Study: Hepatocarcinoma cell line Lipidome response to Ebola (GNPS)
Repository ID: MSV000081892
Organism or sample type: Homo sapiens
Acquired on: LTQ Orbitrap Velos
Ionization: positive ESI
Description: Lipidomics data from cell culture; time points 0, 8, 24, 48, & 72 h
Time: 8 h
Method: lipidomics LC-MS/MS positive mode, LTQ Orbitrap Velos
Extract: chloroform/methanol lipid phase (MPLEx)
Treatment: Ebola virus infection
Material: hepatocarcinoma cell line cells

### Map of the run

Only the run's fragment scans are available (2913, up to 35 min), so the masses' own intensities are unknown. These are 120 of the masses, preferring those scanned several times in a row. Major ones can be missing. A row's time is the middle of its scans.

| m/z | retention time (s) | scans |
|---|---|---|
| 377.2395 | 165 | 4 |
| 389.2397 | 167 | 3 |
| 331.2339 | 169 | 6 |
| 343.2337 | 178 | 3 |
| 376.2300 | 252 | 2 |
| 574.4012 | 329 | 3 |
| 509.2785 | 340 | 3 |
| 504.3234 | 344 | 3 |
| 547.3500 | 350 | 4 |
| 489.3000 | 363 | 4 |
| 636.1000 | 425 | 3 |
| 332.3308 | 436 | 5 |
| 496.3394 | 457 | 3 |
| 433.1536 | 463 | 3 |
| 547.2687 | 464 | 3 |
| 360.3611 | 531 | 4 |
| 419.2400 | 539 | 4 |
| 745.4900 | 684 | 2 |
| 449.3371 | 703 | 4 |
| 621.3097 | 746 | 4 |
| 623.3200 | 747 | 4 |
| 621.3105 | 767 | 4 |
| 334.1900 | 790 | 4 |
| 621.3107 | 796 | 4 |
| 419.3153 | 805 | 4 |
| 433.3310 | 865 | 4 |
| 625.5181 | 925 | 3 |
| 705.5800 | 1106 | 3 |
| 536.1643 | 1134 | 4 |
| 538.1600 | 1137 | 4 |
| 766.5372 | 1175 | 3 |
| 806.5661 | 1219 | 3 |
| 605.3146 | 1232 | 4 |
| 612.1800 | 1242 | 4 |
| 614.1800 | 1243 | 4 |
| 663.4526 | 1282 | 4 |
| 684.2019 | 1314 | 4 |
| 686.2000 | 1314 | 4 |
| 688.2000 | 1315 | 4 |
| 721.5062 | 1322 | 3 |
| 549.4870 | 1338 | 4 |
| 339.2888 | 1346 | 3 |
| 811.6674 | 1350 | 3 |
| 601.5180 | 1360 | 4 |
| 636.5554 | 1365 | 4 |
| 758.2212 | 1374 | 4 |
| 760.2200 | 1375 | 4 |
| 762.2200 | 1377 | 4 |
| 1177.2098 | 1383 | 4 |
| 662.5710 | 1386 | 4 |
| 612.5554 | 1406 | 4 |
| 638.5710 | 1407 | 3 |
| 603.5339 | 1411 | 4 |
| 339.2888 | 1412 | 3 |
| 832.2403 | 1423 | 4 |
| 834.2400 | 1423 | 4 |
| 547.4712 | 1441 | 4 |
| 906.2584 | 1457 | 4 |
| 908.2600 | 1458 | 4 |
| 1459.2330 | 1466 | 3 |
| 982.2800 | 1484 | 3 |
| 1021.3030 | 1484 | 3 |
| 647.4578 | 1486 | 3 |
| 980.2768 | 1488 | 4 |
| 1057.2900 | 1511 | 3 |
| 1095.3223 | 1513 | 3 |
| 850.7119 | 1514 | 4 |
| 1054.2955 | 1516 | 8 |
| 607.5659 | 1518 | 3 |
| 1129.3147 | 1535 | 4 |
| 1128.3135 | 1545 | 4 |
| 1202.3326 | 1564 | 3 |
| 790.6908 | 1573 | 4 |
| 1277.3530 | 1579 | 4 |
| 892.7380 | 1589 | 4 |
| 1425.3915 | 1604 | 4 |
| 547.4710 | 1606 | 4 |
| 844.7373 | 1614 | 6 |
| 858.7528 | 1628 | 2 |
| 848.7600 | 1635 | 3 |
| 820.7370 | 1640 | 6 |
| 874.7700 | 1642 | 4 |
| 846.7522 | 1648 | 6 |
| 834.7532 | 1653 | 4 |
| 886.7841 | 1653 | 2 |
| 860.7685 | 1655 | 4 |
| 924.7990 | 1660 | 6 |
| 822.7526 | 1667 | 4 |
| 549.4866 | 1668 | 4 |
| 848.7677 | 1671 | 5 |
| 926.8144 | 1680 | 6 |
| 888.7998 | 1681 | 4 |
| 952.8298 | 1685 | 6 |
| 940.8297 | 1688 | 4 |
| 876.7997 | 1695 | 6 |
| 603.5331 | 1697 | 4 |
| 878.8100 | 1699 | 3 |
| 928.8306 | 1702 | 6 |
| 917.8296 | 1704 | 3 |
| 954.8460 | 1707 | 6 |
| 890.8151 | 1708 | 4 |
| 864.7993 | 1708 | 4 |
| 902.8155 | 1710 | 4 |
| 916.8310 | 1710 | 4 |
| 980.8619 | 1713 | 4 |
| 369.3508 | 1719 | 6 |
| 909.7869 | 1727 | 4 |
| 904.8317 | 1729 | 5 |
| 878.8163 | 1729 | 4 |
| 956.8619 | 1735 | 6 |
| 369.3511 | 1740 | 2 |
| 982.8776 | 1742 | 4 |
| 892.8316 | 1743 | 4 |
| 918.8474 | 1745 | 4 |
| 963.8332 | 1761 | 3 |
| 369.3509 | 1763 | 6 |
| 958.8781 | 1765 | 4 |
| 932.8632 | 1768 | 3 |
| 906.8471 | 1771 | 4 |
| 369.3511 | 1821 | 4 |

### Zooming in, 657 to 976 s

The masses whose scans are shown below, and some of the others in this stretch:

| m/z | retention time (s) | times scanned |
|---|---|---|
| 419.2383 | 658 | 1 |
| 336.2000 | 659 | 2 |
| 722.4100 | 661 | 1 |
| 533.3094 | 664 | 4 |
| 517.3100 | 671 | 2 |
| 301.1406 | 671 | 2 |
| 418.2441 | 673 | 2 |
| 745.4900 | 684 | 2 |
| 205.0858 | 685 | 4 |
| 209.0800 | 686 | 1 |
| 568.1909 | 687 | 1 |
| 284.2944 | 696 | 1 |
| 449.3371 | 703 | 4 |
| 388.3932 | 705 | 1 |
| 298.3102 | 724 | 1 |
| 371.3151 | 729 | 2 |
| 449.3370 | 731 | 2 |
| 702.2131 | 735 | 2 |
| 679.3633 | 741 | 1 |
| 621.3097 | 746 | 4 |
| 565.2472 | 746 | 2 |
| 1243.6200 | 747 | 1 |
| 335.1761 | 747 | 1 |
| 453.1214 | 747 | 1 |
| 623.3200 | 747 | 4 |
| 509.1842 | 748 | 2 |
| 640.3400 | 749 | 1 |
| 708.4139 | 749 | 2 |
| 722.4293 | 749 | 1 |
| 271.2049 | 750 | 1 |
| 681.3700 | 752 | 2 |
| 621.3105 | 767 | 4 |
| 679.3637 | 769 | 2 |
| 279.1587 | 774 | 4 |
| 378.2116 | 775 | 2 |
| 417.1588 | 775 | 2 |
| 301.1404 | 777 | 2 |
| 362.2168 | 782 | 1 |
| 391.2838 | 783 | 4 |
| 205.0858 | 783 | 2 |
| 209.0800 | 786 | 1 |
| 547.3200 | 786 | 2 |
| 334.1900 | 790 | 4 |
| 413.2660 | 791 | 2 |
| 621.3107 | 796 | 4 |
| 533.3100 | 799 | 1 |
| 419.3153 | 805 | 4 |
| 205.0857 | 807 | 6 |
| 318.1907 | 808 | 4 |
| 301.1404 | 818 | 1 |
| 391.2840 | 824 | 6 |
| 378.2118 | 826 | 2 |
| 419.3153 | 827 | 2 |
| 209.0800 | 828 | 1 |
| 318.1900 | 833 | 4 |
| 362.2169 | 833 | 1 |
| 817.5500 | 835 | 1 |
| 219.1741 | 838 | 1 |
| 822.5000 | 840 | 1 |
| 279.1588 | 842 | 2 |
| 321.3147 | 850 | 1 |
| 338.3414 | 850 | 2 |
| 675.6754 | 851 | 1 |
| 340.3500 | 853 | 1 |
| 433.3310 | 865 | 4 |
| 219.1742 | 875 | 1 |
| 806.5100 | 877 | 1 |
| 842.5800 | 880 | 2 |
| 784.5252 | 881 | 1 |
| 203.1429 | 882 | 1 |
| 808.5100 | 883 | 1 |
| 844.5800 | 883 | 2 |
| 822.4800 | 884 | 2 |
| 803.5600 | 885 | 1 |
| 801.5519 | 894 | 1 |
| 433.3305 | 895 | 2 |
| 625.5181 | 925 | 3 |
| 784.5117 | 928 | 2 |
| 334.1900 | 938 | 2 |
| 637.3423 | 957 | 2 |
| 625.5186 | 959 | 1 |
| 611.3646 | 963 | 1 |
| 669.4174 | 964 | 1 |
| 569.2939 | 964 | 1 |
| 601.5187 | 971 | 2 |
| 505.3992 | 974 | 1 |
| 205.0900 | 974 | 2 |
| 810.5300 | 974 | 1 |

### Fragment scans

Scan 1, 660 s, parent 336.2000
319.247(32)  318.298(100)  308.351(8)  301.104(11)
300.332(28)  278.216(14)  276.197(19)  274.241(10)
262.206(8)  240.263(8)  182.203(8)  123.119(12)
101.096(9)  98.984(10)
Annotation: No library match. Formula: undetermined. Low-mass fragments fit 101.096 C6H13O+.

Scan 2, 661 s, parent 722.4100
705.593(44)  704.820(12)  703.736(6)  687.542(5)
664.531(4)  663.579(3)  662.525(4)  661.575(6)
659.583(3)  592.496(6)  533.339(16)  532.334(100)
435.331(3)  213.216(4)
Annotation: Tentatively Antioxidant TH-1790, Cc1cc(C(C)(C)C)c(O)c(C)c1Cn1c(=O)n(Cc2c(C)cc(C(C)(C)C)c(O)c2C)c(=O)n(Cc2c(C)cc(C(C)(C)C)c(O)c2C)c1=O (C42H57N3O6, [M+Na]+). A better scan would help confirm this.
Chance of each structure for C42H57N3O6 [M+Na]+:
  Antioxidant TH-1790, Cc1cc(C(C)(C)C)c(O)c(C)c1Cn1c(=O)n(Cc2c(C)cc(C(C)(C)C)c(O)c2C)c(=O)n(Cc2c(C)cc(C(C)(C)C)c(O)c2C)c1=O 0.51
  CCc1cc(Cn2c(=O)n(Cc3cc(CC)c(O)c(C(C)(C)C)c3)c(=O)n(Cc3cc(CC)c(O)c(C(C)(C)C)c3)c2=O)cc(C(C)(C)C)c1O 0.03
  CC(C)c1cc(Cn2c(=O)n(Cc3cc(C(C)C)c(O)c(C(C)C)c3)c(=O)n(Cc3cc(C(C)C)c(O)c(C(C)C)c3)c2=O)cc(C(C)C)c1O 0.03
  not listed 0.43

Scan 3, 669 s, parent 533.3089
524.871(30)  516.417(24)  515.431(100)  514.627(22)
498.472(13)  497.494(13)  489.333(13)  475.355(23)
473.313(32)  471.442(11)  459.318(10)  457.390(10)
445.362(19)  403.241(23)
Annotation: Ion formula probably C30H45O8+. A better scan would help confirm this. Some main peaks are unassigned, so the spectrum may be mixed.

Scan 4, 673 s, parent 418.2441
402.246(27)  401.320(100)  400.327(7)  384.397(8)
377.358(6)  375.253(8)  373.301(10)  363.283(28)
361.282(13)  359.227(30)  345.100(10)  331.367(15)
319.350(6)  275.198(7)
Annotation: Ion formula probably C20H36NO8+. A better scan would help confirm this. Some main peaks are unassigned, so the spectrum may be mixed.

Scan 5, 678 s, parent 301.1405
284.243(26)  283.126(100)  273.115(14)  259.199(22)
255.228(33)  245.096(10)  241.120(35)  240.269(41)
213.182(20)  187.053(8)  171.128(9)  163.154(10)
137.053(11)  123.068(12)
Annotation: Ion formula C16H22NaO4+; adduct and structure open. Another ion of the same compound would help confirm this.

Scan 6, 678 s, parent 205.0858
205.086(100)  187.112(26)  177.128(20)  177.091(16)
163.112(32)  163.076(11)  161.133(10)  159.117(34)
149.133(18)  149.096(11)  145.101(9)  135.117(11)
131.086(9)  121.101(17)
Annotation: Ion formula probably C12H13O3+. A better scan would help confirm this.

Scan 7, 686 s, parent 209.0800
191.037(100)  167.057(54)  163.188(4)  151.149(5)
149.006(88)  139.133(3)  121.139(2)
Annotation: Ion formula probably C11H13O4+. A better scan would help confirm this. Some main peaks are unassigned, so the spectrum may be mixed.

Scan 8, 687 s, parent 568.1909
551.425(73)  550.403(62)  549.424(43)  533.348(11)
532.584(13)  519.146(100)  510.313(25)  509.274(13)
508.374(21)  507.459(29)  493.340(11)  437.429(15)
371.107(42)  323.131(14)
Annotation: Reads as siloxane background ion. A better scan would help confirm this.

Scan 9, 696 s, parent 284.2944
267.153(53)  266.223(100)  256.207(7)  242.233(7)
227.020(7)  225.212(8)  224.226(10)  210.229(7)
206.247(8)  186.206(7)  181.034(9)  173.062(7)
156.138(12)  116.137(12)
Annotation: Ion formula probably C18H38NO+. Some main peaks are unassigned, so the spectrum may be mixed.

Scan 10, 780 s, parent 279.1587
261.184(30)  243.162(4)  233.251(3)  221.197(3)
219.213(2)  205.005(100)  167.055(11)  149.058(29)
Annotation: Ion formula C16H23O4+; adduct and structure open. A better scan would help confirm this. Some main peaks are unassigned, so the spectrum may be mixed.

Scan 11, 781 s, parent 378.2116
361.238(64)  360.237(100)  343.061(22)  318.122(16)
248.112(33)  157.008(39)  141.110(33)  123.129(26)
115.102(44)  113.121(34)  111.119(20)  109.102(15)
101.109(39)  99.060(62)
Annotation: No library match. Formula: undetermined. Low-mass fragments fit 109.102 C8H13+.

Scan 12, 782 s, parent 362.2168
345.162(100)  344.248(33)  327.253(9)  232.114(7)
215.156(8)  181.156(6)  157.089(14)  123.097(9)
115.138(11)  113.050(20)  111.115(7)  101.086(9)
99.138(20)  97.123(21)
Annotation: Ion formula C17H32NO7+; adduct and structure open. A better scan would help confirm this. Some main peaks are unassigned, so the spectrum may be mixed.

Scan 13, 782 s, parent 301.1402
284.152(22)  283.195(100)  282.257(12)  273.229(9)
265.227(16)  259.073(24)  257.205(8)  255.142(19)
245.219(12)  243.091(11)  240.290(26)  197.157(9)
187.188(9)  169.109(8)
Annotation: Ion formula probably C16H22NaO4+. Another ion of the same compound would help confirm this. Some main peaks are unassigned, so the spectrum may be mixed.

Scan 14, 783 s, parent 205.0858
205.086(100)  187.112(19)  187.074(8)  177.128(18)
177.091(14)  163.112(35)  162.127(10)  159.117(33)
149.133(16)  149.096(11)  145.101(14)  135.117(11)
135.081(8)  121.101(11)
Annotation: Ion formula probably C12H13O3+. A better scan would help confirm this.

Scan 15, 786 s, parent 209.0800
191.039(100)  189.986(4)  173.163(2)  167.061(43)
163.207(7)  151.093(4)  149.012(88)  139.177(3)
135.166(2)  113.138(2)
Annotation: Reads as siloxane background ion. A better scan would help confirm this.

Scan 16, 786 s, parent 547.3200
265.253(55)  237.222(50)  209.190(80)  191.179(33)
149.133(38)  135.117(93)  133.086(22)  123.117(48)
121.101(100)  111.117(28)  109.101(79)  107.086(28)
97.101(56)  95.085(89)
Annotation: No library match. Candidate ion formulas, none certain: C38H43O3+ 0.43; C30H47N2O5S+ 0.18. Low-mass fragments fit 149.133 C11H17+, 135.117 C10H15+, 133.086 C6H13O3+, 123.117 C9H15+, 121.101 C9H13+, 111.117 C8H15+, 109.101 C8H13+, 107.086 C8H11+, 97.101 C7H13+, 95.085 C7H11+. Commonly read as 133.086 (polyethylene glycol unit), though other structures fit.

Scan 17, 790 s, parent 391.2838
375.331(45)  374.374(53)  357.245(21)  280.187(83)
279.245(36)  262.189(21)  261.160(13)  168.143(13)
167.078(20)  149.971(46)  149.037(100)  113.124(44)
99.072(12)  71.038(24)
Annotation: Ion formula probably C24H39O4+. A better scan would help confirm this. Some main peaks are unassigned, so the spectrum may be mixed.

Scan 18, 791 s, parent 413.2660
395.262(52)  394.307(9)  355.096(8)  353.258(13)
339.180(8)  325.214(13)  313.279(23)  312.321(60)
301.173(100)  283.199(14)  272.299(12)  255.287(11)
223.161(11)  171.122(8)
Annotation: Ion formula probably C24H38NaO4+. A better scan would help confirm this. Some main peaks are unassigned, so the spectrum may be mixed.

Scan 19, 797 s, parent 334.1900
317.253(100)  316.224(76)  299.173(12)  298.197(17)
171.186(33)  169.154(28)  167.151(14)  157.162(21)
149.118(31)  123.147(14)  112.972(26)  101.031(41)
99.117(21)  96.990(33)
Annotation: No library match. Formula: undetermined. Low-mass fragments fit 171.186 C10H23N2+, 149.118 C7H17O3+, 99.117 C7H15+.

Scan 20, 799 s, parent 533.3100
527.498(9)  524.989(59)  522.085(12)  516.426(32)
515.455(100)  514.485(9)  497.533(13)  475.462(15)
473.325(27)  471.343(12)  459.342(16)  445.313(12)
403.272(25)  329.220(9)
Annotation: Ion formula probably C30H45O8+. A better scan would help confirm this. Some main peaks are unassigned, so the spectrum may be mixed.

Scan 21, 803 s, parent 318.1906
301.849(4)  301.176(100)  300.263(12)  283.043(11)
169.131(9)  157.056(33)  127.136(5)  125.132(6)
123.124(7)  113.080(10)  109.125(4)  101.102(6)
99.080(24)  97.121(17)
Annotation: Ion formula C15H28NO6+; adduct and structure open. A better scan would help confirm this. Some main peaks are unassigned, so the spectrum may be mixed.

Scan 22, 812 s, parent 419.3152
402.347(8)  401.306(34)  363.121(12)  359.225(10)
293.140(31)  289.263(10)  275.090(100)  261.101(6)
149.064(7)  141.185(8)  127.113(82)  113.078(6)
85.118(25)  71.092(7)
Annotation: Ion formula probably C26H43O4+. Some main peaks are unassigned, so the spectrum may be mixed.

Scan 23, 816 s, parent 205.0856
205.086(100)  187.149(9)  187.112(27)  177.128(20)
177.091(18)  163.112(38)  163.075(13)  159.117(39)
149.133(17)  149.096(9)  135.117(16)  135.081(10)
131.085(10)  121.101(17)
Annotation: Ion formula probably C12H13O3+. A better scan would help confirm this.

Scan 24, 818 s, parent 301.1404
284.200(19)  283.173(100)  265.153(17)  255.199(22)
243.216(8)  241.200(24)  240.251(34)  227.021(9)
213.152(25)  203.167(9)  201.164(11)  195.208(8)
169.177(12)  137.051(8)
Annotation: Ion formula probably C16H22NaO4+. A better scan would help confirm this. Some main peaks are unassigned, so the spectrum may be mixed.

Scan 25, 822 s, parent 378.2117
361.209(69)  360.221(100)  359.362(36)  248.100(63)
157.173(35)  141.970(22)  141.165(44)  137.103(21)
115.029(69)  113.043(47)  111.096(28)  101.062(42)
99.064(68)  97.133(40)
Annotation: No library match. Formula: undetermined.

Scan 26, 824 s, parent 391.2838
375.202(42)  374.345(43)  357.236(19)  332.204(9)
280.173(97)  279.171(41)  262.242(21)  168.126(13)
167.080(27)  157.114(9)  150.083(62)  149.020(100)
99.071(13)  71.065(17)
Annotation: Ion formula probably C24H39O4+. Some main peaks are unassigned, so the spectrum may be mixed.

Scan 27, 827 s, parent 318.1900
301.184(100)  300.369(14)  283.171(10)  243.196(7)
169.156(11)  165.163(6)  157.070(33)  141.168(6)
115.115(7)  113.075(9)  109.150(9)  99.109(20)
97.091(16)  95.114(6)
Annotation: Ion formula C15H28NO6+; adduct and structure open. A better scan would help confirm this. Some main peaks are unassigned, so the spectrum may be mixed.

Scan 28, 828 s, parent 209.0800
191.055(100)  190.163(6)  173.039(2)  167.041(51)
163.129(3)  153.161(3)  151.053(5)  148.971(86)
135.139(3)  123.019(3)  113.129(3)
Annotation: Ion formula probably C11H13O4+. A better scan would help confirm this. Some main peaks are unassigned, so the spectrum may be mixed.

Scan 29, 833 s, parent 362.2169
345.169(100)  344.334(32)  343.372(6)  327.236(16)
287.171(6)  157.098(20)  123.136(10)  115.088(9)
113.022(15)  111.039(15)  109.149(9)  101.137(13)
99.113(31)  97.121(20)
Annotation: Ion formula C17H32NO7+; adduct and structure open. A better scan would help confirm this. Some main peaks are unassigned, so the spectrum may be mixed.

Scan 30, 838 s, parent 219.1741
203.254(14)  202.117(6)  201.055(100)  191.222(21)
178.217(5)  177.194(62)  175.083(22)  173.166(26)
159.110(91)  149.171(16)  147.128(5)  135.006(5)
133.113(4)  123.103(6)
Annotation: Ion formula probably C15H23O+. A better scan would help confirm this. Some main peaks are unassigned, so the spectrum may be mixed.

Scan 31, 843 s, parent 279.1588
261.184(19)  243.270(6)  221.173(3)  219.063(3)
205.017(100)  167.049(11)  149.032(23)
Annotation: Ion formula C16H23O4+; adduct and structure open. A better scan would help confirm this. Some main peaks are unassigned, so the spectrum may be mixed.

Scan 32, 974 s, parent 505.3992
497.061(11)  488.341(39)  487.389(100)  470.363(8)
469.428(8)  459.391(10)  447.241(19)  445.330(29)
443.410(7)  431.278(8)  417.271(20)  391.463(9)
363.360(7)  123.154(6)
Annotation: Ion formula C30H53N2O4+; adduct and structure open.
Assigned peaks:
  445.330 C28H45O4+ (loss of C2H8N2)
  470.363 C30H48NO3+ (loss of H2O + NH3)
  487.389 C30H51N2O3+ (loss of H2O)

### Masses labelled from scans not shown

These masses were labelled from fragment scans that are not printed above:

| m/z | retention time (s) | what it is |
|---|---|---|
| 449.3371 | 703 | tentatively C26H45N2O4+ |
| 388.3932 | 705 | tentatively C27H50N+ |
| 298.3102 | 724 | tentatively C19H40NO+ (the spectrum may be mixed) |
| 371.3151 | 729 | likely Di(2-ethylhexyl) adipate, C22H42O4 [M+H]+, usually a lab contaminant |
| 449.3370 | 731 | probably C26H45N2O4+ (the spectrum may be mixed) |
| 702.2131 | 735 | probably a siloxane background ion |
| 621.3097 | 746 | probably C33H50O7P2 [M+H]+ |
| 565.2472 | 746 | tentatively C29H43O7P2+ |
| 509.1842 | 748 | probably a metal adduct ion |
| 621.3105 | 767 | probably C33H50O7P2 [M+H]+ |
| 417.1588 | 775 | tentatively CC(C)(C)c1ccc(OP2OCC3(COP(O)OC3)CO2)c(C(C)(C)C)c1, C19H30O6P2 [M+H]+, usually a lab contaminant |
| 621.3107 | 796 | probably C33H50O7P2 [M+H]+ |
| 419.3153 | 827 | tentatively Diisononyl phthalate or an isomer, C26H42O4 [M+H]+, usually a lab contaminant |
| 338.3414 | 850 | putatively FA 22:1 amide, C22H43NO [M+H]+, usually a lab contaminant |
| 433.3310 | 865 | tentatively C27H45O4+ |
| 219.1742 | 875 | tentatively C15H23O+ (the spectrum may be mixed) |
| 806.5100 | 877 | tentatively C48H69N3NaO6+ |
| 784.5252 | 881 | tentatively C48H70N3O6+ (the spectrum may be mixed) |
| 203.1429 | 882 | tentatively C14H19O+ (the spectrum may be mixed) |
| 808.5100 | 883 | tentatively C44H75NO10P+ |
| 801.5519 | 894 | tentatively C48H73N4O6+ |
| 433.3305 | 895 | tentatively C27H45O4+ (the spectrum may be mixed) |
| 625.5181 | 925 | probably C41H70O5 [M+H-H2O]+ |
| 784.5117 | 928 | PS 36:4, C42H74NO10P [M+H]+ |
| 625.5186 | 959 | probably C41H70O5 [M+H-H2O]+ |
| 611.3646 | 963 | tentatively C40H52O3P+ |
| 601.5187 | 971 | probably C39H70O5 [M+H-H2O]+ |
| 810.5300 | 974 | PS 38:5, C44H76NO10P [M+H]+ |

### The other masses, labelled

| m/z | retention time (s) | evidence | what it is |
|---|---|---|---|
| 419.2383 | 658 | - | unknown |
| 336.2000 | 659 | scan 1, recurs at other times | unknown (perhaps background, or a peak's tail) |
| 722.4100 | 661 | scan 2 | tentatively Antioxidant TH-1790, C42H57N3O6 [M+Na]+, usually a lab contaminant |
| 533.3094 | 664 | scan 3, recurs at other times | tentatively C30H45O8+ (the spectrum may be mixed) (perhaps background, or a peak's tail) |
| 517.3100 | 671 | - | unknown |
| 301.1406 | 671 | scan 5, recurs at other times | probably C16H22NaO4+ (perhaps background, or a peak's tail) |
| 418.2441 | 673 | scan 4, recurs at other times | tentatively C20H36NO8+ (the spectrum may be mixed) (perhaps background, or a peak's tail) |
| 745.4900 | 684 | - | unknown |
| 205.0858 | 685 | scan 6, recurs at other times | tentatively C12H13O3+ (perhaps background, or a peak's tail) |
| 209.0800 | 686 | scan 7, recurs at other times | tentatively C11H13O4+ (the spectrum may be mixed) (perhaps background, or a peak's tail) |
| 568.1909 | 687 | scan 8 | probably a siloxane background ion |
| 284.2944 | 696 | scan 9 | tentatively C18H38NO+ (the spectrum may be mixed) |
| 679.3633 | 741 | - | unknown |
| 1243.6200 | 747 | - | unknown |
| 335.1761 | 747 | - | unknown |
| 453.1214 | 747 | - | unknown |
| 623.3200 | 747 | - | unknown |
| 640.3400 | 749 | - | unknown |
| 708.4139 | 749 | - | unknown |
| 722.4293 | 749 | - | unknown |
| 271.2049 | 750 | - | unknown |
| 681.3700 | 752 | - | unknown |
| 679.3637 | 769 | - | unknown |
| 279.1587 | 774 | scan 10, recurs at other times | probably C16H23O4+ (the spectrum may be mixed) (perhaps background, or a peak's tail) |
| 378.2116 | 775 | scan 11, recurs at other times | unknown (perhaps background, or a peak's tail) |
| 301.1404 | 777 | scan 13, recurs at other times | tentatively C16H22NaO4+ (the spectrum may be mixed) (perhaps background, or a peak's tail) |
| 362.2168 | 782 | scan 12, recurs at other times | probably C17H32NO7+ (the spectrum may be mixed) (perhaps background, or a peak's tail) |
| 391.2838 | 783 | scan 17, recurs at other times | tentatively C24H39O4+ (the spectrum may be mixed) (perhaps background, or a peak's tail) |
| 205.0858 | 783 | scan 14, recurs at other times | tentatively C12H13O3+ (perhaps background, or a peak's tail) |
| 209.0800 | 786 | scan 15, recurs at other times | probably a siloxane background ion (perhaps background, or a peak's tail) |
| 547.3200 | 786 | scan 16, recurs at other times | unknown (perhaps background, or a peak's tail) |
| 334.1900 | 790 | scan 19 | unknown |
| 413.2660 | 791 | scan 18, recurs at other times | tentatively C24H38NaO4+ (the spectrum may be mixed) (perhaps background, or a peak's tail) |
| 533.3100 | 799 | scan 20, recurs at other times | tentatively C30H45O8+ (the spectrum may be mixed) (perhaps background, or a peak's tail) |
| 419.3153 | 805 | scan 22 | tentatively C26H43O4+ (the spectrum may be mixed) |
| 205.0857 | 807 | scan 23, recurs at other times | tentatively C12H13O3+ (perhaps background, or a peak's tail) |
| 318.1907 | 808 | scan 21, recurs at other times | probably C15H28NO6+ (the spectrum may be mixed) (perhaps background, or a peak's tail) |
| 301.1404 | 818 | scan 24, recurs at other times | tentatively C16H22NaO4+ (the spectrum may be mixed) (perhaps background, or a peak's tail) |
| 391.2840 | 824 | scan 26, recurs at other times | tentatively C24H39O4+ (the spectrum may be mixed) (perhaps background, or a peak's tail) |
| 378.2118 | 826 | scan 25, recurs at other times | unknown (perhaps background, or a peak's tail) |
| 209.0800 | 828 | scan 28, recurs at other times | tentatively C11H13O4+ (the spectrum may be mixed) (perhaps background, or a peak's tail) |
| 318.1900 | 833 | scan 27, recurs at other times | probably C15H28NO6+ (the spectrum may be mixed) (perhaps background, or a peak's tail) |
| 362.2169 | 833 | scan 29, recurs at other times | probably C17H32NO7+ (the spectrum may be mixed) (perhaps background, or a peak's tail) |
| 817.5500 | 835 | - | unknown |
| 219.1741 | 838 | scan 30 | tentatively C15H23O+ (the spectrum may be mixed) |
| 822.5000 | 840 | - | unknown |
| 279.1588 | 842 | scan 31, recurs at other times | probably C16H23O4+ (the spectrum may be mixed) (perhaps background, or a peak's tail) |
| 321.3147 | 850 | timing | probably [M+H-NH3]+ of the molecule that gives 338.3414 (putatively FA 22:1 amide), usually a lab contaminant |
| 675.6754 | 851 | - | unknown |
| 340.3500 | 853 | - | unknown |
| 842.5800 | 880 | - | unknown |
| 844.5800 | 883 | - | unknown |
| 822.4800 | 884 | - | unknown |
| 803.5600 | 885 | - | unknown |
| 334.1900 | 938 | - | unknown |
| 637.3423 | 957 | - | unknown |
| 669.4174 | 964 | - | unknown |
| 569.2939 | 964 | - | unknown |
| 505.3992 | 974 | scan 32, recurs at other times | C30H53N2O4+ (perhaps background, or a peak's tail) |
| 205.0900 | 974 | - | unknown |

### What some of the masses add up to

- At 850 s, 2 masses probably come from one molecule, putatively FA 22:1 amide (C22H43NO), usually a lab contaminant: 338.3414 [M+H]+ and 321.3147 [M+H-NH3]+.